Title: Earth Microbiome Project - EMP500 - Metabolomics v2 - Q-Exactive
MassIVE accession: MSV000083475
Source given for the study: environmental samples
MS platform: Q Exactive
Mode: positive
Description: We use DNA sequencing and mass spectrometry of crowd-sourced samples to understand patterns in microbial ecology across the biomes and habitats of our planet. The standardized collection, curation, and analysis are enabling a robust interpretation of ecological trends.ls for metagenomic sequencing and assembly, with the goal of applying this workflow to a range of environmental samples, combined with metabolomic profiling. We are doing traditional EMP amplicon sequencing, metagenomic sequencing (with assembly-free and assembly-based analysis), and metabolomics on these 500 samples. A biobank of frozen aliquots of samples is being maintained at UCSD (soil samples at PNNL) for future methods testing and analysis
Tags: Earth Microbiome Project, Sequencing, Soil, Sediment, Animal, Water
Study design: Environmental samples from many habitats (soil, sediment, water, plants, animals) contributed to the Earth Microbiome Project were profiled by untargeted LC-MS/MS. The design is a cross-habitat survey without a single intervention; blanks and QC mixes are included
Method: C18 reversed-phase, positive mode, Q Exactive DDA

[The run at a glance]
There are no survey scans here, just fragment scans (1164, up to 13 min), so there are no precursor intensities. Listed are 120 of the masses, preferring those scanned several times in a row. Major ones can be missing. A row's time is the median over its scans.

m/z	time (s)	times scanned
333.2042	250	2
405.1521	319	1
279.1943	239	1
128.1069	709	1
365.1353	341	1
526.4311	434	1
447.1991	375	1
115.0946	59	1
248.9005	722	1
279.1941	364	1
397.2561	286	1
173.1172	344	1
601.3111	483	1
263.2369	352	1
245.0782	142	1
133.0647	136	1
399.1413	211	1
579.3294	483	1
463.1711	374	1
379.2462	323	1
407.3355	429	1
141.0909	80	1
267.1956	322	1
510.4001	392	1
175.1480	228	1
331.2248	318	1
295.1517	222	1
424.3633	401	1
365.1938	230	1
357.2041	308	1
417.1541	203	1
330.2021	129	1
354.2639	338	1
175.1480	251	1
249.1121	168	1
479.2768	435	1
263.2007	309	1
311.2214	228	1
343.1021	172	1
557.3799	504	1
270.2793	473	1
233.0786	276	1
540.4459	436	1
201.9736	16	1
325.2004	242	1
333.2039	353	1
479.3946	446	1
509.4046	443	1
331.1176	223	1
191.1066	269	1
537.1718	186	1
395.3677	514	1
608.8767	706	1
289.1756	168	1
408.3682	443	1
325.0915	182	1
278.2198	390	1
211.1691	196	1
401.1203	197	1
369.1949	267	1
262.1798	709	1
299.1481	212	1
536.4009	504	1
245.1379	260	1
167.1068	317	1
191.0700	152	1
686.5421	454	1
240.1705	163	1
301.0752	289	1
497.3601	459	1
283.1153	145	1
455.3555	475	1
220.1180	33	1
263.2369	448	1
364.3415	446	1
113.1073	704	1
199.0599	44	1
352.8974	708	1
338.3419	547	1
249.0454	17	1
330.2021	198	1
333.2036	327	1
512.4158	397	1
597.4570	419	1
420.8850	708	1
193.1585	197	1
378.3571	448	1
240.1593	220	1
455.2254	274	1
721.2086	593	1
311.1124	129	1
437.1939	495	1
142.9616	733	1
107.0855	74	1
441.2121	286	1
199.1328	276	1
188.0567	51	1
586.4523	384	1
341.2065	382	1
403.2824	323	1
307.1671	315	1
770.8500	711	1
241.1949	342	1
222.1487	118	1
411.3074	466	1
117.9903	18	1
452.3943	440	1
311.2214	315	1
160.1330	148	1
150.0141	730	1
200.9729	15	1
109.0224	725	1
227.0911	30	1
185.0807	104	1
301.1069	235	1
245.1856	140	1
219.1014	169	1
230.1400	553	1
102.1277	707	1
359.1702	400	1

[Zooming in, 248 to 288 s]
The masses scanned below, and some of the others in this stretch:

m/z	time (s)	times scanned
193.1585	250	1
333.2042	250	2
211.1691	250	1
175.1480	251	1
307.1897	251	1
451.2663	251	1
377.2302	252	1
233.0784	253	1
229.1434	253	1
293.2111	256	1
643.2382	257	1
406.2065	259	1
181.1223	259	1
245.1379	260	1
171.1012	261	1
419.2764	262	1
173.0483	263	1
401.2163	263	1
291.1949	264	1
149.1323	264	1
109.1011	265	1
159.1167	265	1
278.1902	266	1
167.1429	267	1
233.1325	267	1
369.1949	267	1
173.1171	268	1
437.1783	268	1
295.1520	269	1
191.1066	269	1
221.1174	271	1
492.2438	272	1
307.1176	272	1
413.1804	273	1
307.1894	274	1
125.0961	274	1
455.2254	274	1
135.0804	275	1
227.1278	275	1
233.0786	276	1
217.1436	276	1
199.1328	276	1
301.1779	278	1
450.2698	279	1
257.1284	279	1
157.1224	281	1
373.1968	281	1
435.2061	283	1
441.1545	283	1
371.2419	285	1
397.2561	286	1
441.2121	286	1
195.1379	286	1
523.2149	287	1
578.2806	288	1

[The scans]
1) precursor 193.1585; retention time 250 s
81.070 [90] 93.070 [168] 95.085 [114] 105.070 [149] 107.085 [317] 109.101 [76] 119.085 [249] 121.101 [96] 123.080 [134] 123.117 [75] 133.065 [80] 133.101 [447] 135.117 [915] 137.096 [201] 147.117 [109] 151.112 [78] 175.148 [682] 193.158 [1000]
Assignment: Ion C13H21O+, likely [M+H]+ of C13H20O; structure open.
Ranked candidates for C13H20O [M+H]+:
Ionone, CC(=O)C=CC1C(C)=CCCC1(C)C, p=0.07
1-(3-methyl-6-prop-1-en-2-ylcyclohex-2-en-1-yl)propan-2-one, C=C(C)C1CCC(C)=CC1CC(C)=O, p=0.05
pseudoionone, CC(=O)C=CC=C(C)CCC=C(C)C, p=0.04
none of these, p=0.84
Peaks:
193.158 precursor
175.148 C13H19+ (H2O lost)
151.112 C10H15O+ (C3H6 lost)
147.117 C11H15+ (C2H6O lost)
137.096 C9H13O+ (C4H8 lost)
135.117 C10H15+ (C3H6O lost)
133.101 C10H13+ (C3H8O lost)
123.117 C9H15+ (C4H6O lost)
123.080 C8H11O+ (C5H10 lost)
121.101 C9H13+ (C4H8O lost)
119.085 C9H11+ (C4H10O lost)
109.101 C8H13+ (C5H8O lost)
107.085 C8H11+ (C5H10O lost)
105.070 C8H9+ (C5H12O lost)
95.085 C7H11+ (C6H10O lost)
93.070 C7H9+
81.070 C6H9+

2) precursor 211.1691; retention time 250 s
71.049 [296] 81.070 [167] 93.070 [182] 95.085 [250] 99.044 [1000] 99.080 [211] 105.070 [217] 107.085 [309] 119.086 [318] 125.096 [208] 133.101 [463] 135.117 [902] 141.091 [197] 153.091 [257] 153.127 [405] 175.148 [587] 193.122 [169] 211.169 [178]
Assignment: Ion C13H23O2+, likely [M+H]+ of C13H22O2; structure open.
Peaks:
211.169 precursor
175.148 C13H19+ (2 H2O lost)
153.127 C10H17O+ (C3H6O lost)
153.091 C9H13O2+ (C4H10 lost)
141.091 C8H13O2+ (C5H10 lost)
135.117 C10H15+ (C3H8O2 lost)
133.101 C10H13+
125.096 C8H13O+ (C5H10O lost)
107.085 C8H11+
105.070 C8H9+
99.080 C6H11O+
99.044 C5H7O2+
95.085 C7H11+
93.070 C7H9+
81.070 C6H9+
71.049 C4H7O+

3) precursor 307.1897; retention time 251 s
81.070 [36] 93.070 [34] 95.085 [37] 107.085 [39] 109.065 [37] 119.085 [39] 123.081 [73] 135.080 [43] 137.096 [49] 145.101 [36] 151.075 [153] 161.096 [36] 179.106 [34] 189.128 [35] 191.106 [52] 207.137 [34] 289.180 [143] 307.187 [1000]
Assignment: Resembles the [M+H-2H2O]+ spectrum of Dihydroartemisinin (CC1CCC2C(C)C(O)OC3OC4(C)CCC1C32OO4, m/z 249.1485); the precursor differs by +C3H6O. That gives C18H27O4+. The scaffold is a hypothesis.
Peaks:
307.187 precursor
289.180 C18H25O3+ (H2O lost)
207.137 C13H19O2+
189.128 C13H17O+
179.106 C11H15O2+
161.096 C11H13O+
151.075 C9H11O2+
145.101 C11H13+
137.096 C9H13O+
135.080 C9H11O+
123.081 C8H11O+
119.085 C9H11+
109.065 C7H9O+
107.085 C8H11+
95.085 C7H11+
93.070 C7H9+
81.070 C6H9+

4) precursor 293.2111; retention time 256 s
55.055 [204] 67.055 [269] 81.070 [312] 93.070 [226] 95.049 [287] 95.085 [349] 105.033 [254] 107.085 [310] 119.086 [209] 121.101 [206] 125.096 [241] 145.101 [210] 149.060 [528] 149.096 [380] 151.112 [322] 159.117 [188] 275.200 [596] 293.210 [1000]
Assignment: Composition C18H29O3+; not identified further. Class: Fatty Acyls.
Peaks:
293.210 precursor
275.200 C18H27O2+ (H2O lost)
159.117 C12H15+
151.112 C10H15O+
149.096 C10H13O+
149.060 C9H9O2+
145.101 C11H13+
125.096 C8H13O+
121.101 C9H13+
119.086 C9H11+
107.085 C8H11+
105.033 C7H5O+
95.085 C7H11+
95.049 C6H7O+
93.070 C7H9+
81.070 C6H9+
67.055 C5H7+
55.055 C4H7+

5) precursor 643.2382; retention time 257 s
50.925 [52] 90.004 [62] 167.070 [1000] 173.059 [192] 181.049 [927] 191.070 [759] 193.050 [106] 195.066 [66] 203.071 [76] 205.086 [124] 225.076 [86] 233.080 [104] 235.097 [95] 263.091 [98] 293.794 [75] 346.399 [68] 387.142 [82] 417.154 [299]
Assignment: Ion C33H39O13+, likely [M+H]+ of C33H38O13; structure open. Class: Furanoid lignans.
Peaks:
417.154 C22H25O8+
263.091 C14H15O5+
235.097 C13H15O4+
233.080 C13H13O4+
225.076 C11H13O5+
205.086 C12H13O3+
203.071 C12H11O3+
195.066 C10H11O4+
193.050 C10H9O4+
191.070 C11H11O3+
181.049 C9H9O4+
173.059 C11H9O2+
167.070 C9H11O3+

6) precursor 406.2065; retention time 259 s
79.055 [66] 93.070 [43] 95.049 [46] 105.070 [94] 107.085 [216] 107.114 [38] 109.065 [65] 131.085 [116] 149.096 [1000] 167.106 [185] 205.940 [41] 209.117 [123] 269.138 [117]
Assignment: Ion C18H32NO9+, likely [M+NH4]+ of C18H28O9; structure open.
Ranked candidates for C18H28O9 [M+NH4]+:
CC(=O)OCC(OC(C)=O)C1(C)CCC(C(C)(COC(C)=O)OC(C)=O)O1, p=0.11
none of these, p=0.89
Peaks:
269.138 C14H21O5+
209.117 C12H17O3+
167.106 C10H15O2+
149.096 C10H13O+
131.085 C10H11+
109.065 C7H9O+
107.085 C8H11+
105.070 C8H9+
95.049 C6H7O+
93.070 C7H9+
79.055 C6H7+

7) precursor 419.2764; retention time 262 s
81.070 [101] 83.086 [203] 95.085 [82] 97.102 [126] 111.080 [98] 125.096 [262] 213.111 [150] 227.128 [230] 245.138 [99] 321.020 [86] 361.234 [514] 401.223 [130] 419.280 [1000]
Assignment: Fragments with one fitting formula: 125.096 C8H13O+, 111.080 C7H11O+, 97.102 C7H13+, 95.085 C7H11+, 83.086 C6H11+, 81.070 C6H9+. Candidate ion formulas, none certain: C23H40NaO5+ 0.14. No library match.

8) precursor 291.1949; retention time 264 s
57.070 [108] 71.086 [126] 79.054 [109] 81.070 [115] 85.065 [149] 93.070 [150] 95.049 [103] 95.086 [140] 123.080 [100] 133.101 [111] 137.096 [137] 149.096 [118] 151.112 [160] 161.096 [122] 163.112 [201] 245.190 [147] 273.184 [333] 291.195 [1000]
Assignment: Composition C18H27O3+; not identified further.
Peaks:
291.195 precursor
273.184 C18H25O2+ (H2O lost)
245.190 C17H25O+ (CH2O2 lost)
163.112 C11H15O+
161.096 C11H13O+
151.112 C10H15O+
149.096 C10H13O+
137.096 C9H13O+
133.101 C10H13+
123.080 C8H11O+
95.086 C7H11+
95.049 C6H7O+
93.070 C7H9+
85.065 C5H9O+
81.070 C6H9+
79.054 C6H7+
71.086 C5H11+
57.070 C4H9+

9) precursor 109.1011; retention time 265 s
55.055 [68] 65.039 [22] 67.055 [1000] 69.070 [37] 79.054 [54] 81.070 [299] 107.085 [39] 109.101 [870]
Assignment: Composition C8H13+; not identified further.
Peaks:
109.101 precursor
81.070 C6H9+ (C2H4 lost)
79.054 C6H7+ (C2H6 lost)
67.055 C5H7+ (C3H6 lost)
55.055 C4H7+ (C4H6 lost)

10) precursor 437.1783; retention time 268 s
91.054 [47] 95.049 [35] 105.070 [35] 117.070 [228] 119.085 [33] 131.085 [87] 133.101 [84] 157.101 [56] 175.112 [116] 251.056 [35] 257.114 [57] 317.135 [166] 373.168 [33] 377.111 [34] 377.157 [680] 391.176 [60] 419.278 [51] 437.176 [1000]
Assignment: Ion C20H30NaO9+, likely [M+Na]+ of C20H30O9; structure open.
Peaks:
437.176 precursor
377.157 C18H26NaO7+ (C2H4O2 lost)
317.135 C16H22NaO5+
257.114 C14H18NaO3+
175.112 C12H15O+
157.101 C12H13+
133.101 C10H13+
131.085 C10H11+
119.085 C9H11+
117.070 C9H9+
105.070 C8H9+
95.049 C6H7O+
91.054 C7H7+

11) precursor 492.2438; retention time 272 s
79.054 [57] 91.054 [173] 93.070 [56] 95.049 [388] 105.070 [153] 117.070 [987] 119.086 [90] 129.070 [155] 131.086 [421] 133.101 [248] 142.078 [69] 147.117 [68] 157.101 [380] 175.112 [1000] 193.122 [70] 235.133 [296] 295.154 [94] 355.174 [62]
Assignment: Ion C22H38NO11+, likely [M+NH4]+ of C22H34O11; structure open.
Peaks:
355.174 C18H27O7+
295.154 C16H23O5+
235.133 C14H19O3+
193.122 C12H17O2+
175.112 C12H15O+
157.101 C12H13+
147.117 C11H15+
133.101 C10H13+
131.086 C10H11+
129.070 C10H9+
119.086 C9H11+
117.070 C9H9+
105.070 C8H9+
95.049 C6H7O+
93.070 C7H9+
91.054 C7H7+
79.054 C6H7+

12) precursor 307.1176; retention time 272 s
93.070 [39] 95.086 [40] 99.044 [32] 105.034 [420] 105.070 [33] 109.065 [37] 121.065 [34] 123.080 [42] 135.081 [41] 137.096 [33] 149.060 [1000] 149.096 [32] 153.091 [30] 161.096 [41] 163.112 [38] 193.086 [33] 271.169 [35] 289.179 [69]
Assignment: Composition C16H19O6+; not identified further.
Peaks:
161.096 C11H13O+
149.060 C9H9O2+
135.081 C9H11O+
123.080 C8H11O+
105.034 C7H5O+

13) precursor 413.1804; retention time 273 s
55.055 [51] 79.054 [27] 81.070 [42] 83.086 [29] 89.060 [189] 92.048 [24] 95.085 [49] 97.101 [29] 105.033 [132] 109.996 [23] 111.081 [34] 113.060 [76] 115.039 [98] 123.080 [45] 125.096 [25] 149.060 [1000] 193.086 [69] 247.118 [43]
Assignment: Ion C20H29O9+, likely [M+H]+ of C20H28O9; structure open. Class: Benzene and substituted derivatives.
Peaks:
247.118 C11H19O6+
193.086 C11H13O3+
149.060 C9H9O2+
123.080 C8H11O+
115.039 C5H7O3+
113.060 C6H9O2+
105.033 C7H5O+
95.085 C7H11+
89.060 C4H9O2+
81.070 C6H9+
55.055 C4H7+

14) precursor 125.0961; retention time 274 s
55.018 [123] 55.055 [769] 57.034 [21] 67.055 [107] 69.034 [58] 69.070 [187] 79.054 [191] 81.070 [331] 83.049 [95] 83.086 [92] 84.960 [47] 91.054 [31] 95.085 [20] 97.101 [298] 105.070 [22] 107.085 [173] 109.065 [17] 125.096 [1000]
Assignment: Composition C8H13O+; not identified further.
Peaks:
125.096 precursor
107.085 C8H11+ (H2O lost)
97.101 C7H13+ (CO lost)
83.086 C6H11+ (C2H2O lost)
83.049 C5H7O+ (C3H6 lost)
81.070 C6H9+ (C2H4O lost)
79.054 C6H7+ (C2H6O lost)
69.070 C5H9+ (C3H4O lost)
69.034 C4H5O+ (C4H8 lost)
67.055 C5H7+ (C3H6O lost)
55.055 C4H7+ (C4H6O lost)
55.018 C3H3O+ (C5H10 lost)

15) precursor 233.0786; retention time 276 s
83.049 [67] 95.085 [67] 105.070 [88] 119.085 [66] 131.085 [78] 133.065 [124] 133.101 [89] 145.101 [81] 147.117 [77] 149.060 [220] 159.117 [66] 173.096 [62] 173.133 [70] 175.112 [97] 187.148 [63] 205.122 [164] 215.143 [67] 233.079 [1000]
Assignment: Ion formula probably C11H14NaO4+.
Peaks:
233.079 precursor
149.060 C9H9O2+ (C2H5NaO2 lost)
133.065 C9H9O+
131.085 C10H11+
119.085 C9H11+
105.070 C8H9+
95.085 C7H11+
83.049 C5H7O+

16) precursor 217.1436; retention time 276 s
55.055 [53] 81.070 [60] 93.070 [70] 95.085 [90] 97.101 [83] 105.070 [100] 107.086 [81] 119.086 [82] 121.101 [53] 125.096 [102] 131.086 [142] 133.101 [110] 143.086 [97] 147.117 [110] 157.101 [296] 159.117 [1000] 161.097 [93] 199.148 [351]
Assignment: Ion C11H21O4+, likely [M+H]+ of C11H20O4; structure open. Some main peaks are unassigned, so the spectrum may be mixed.

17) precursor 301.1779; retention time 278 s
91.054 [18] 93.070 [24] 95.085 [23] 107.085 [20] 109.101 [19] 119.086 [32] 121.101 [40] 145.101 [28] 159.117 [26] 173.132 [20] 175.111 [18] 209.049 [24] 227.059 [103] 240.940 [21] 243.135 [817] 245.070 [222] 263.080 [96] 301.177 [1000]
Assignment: Ion formula probably C17H26NaO3+. This ion alone may not settle the call.
Peaks:
301.177 precursor
243.135 C14H20NaO2+ (C3H6O lost)
121.101 C9H13+

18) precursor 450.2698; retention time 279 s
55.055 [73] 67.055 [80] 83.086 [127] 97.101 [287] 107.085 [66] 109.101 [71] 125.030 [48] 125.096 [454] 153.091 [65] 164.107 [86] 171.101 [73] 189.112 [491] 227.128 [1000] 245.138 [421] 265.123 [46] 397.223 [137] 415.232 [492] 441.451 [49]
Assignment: Ion formula probably C21H40NO9+.
Peaks:
415.232 C21H35O8+ (H2O + NH3 lost)
397.223 C21H33O7+ (2 H2O + NH3 lost)
245.138 C12H21O5+
227.128 C12H19O4+
189.112 C9H17O4+
164.107 C10H14NO+
153.091 C9H13O2+
125.096 C8H13O+
109.101 C8H13+
107.085 C8H11+
97.101 C7H13+
83.086 C6H11+
67.055 C5H7+
55.055 C4H7+

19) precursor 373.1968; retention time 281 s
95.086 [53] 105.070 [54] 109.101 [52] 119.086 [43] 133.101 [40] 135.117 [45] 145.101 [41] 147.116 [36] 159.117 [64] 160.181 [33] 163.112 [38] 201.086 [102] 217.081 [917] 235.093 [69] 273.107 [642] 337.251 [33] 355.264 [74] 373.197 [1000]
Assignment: Ion formula probably C20H30NaO5+. A better scan would help confirm this.

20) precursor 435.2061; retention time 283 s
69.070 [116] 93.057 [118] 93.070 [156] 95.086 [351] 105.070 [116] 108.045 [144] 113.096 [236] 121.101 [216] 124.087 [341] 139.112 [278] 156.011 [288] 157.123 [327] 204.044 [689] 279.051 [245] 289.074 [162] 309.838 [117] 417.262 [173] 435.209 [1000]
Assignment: Fragments with one fitting formula: 157.123 C9H17O2+, 139.112 C9H15O+, 124.087 C6H10N3+, 121.101 C9H13+, 113.096 C7H13O+, 108.045 C6H6NO+, 105.070 C8H9+, 95.086 C7H11+, 93.070 C7H9+, 69.070 C5H9+. No confident formula. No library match.

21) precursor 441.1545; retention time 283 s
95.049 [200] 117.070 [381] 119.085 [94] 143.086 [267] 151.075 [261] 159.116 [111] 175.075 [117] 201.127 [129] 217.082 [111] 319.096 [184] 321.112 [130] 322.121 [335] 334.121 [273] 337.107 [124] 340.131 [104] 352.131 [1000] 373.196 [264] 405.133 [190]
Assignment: Ion formula probably C24H25O8+.
Peaks:
405.133 C24H21O6+ (2 H2O lost)
352.131 C21H20O5+•
340.131 C20H20O5+•
337.107 C20H17O5+
334.121 C21H18O4+•
322.121 C20H18O4+•
321.112 C20H17O4+
319.096 C20H15O4+
201.127 C14H17O+
175.075 C11H11O2+
159.116 C12H15+
151.075 C9H11O2+
143.086 C11H11+
119.085 C9H11+
117.070 C9H9+
95.049 C6H7O+

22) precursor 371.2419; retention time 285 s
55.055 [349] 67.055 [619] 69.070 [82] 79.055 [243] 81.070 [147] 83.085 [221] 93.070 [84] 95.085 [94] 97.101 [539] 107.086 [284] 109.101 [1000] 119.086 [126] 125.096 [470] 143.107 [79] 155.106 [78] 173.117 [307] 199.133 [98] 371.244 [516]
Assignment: Ion C20H35O6+, likely [M+H]+ of C20H34O6; structure open.
Peaks:
371.244 precursor
199.133 C11H19O3+
173.117 C9H17O3+
155.106 C9H15O2+
143.107 C8H15O2+
125.096 C8H13O+
119.086 C9H11+
109.101 C8H13+
107.086 C8H11+
97.101 C7H13+
95.085 C7H11+
93.070 C7H9+
83.085 C6H11+
81.070 C6H9+
79.055 C6H7+
69.070 C5H9+
67.055 C5H7+
55.055 C4H7+

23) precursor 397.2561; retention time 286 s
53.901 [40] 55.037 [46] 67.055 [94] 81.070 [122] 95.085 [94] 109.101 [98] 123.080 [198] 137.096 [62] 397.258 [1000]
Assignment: Fragments with one fitting formula: 137.096 C9H13O+, 123.080 C8H11O+, 109.101 C8H13+, 95.085 C7H11+, 81.070 C6H9+, 67.055 C5H7+. Candidate ion formulas, none certain: C20H38NaO6+ 0.24; C26H37OS+ 0.20. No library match.

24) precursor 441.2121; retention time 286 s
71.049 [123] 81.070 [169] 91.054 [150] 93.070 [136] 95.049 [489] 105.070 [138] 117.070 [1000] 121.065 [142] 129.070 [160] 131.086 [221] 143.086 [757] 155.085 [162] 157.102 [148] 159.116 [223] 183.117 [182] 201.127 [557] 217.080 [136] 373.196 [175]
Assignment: Ion C22H33O9+, likely [M+H]+ of C22H32O9; structure open.
Peaks:
201.127 C14H17O+
183.117 C14H15+
159.116 C12H15+
157.102 C12H13+
155.085 C12H11+
143.086 C11H11+
131.086 C10H11+
129.070 C10H9+
121.065 C8H9O+
117.070 C9H9+
105.070 C8H9+
95.049 C6H7O+
93.070 C7H9+
91.054 C7H7+
81.070 C6H9+
71.049 C4H7O+

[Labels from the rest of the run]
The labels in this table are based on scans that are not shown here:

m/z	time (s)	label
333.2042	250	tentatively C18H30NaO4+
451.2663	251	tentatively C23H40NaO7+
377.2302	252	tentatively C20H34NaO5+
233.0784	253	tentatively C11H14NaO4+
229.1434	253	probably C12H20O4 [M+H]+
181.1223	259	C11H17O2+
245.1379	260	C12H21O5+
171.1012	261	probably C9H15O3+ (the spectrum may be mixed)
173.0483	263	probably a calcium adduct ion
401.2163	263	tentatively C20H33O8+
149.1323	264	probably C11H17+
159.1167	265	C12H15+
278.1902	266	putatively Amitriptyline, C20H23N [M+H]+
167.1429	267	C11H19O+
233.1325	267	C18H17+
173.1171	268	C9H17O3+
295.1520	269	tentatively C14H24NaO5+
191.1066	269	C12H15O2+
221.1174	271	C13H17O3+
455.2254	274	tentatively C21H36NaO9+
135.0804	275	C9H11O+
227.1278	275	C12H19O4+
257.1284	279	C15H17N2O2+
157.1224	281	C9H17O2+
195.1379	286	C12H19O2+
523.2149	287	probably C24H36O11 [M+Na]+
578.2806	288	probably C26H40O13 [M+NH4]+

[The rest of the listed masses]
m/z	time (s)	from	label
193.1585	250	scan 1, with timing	probably [M+H-H2O]+ of the molecule that gives 211.1691 (C13H22O2)
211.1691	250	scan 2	probably C13H22O2 [M+H]+
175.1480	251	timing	probably [M+H-2H2O]+ of the molecule that gives 211.1691 (C13H22O2)
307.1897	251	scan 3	C18H27O4+
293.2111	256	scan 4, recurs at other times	C18H29O3+ (perhaps background, or a peak's tail)
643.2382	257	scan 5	probably C33H38O13 [M+H]+
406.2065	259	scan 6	probably C18H28O9 [M+NH4]+
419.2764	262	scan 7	no label
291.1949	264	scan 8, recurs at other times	C18H27O3+ (perhaps background, or a peak's tail)
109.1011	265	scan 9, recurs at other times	C8H13+ (perhaps background, or a peak's tail)
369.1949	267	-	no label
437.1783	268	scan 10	probably C20H30O9 [M+Na]+
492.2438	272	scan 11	probably C22H34O11 [M+NH4]+
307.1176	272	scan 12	C16H19O6+
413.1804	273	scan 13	probably C20H28O9 [M+H]+
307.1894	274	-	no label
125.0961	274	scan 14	C8H13O+
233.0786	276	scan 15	tentatively C11H14NaO4+
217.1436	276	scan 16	probably C11H20O4 [M+H]+ (the spectrum may be mixed)
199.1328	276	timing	probably [M+H-H2O]+ of the molecule that gives 217.1436 (C11H20O4)
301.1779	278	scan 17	tentatively C17H26NaO3+
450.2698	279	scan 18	tentatively C21H40NO9+
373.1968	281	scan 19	tentatively C20H30NaO5+
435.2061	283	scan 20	no label
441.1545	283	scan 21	tentatively C24H25O8+
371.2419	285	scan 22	probably C20H34O6 [M+H]+
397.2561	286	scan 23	no label
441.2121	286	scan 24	probably C22H32O9 [M+H]+

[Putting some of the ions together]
- At 250 s, 3 masses probably come from one molecule, C13H22O2: 211.1691 [M+H]+, 193.1585 [M+H-H2O]+ and 175.1480 [M+H-2H2O]+.
- At 276 s, 2 masses probably come from one molecule, C11H20O4: 217.1436 [M+H]+ and 199.1328 [M+H-H2O]+.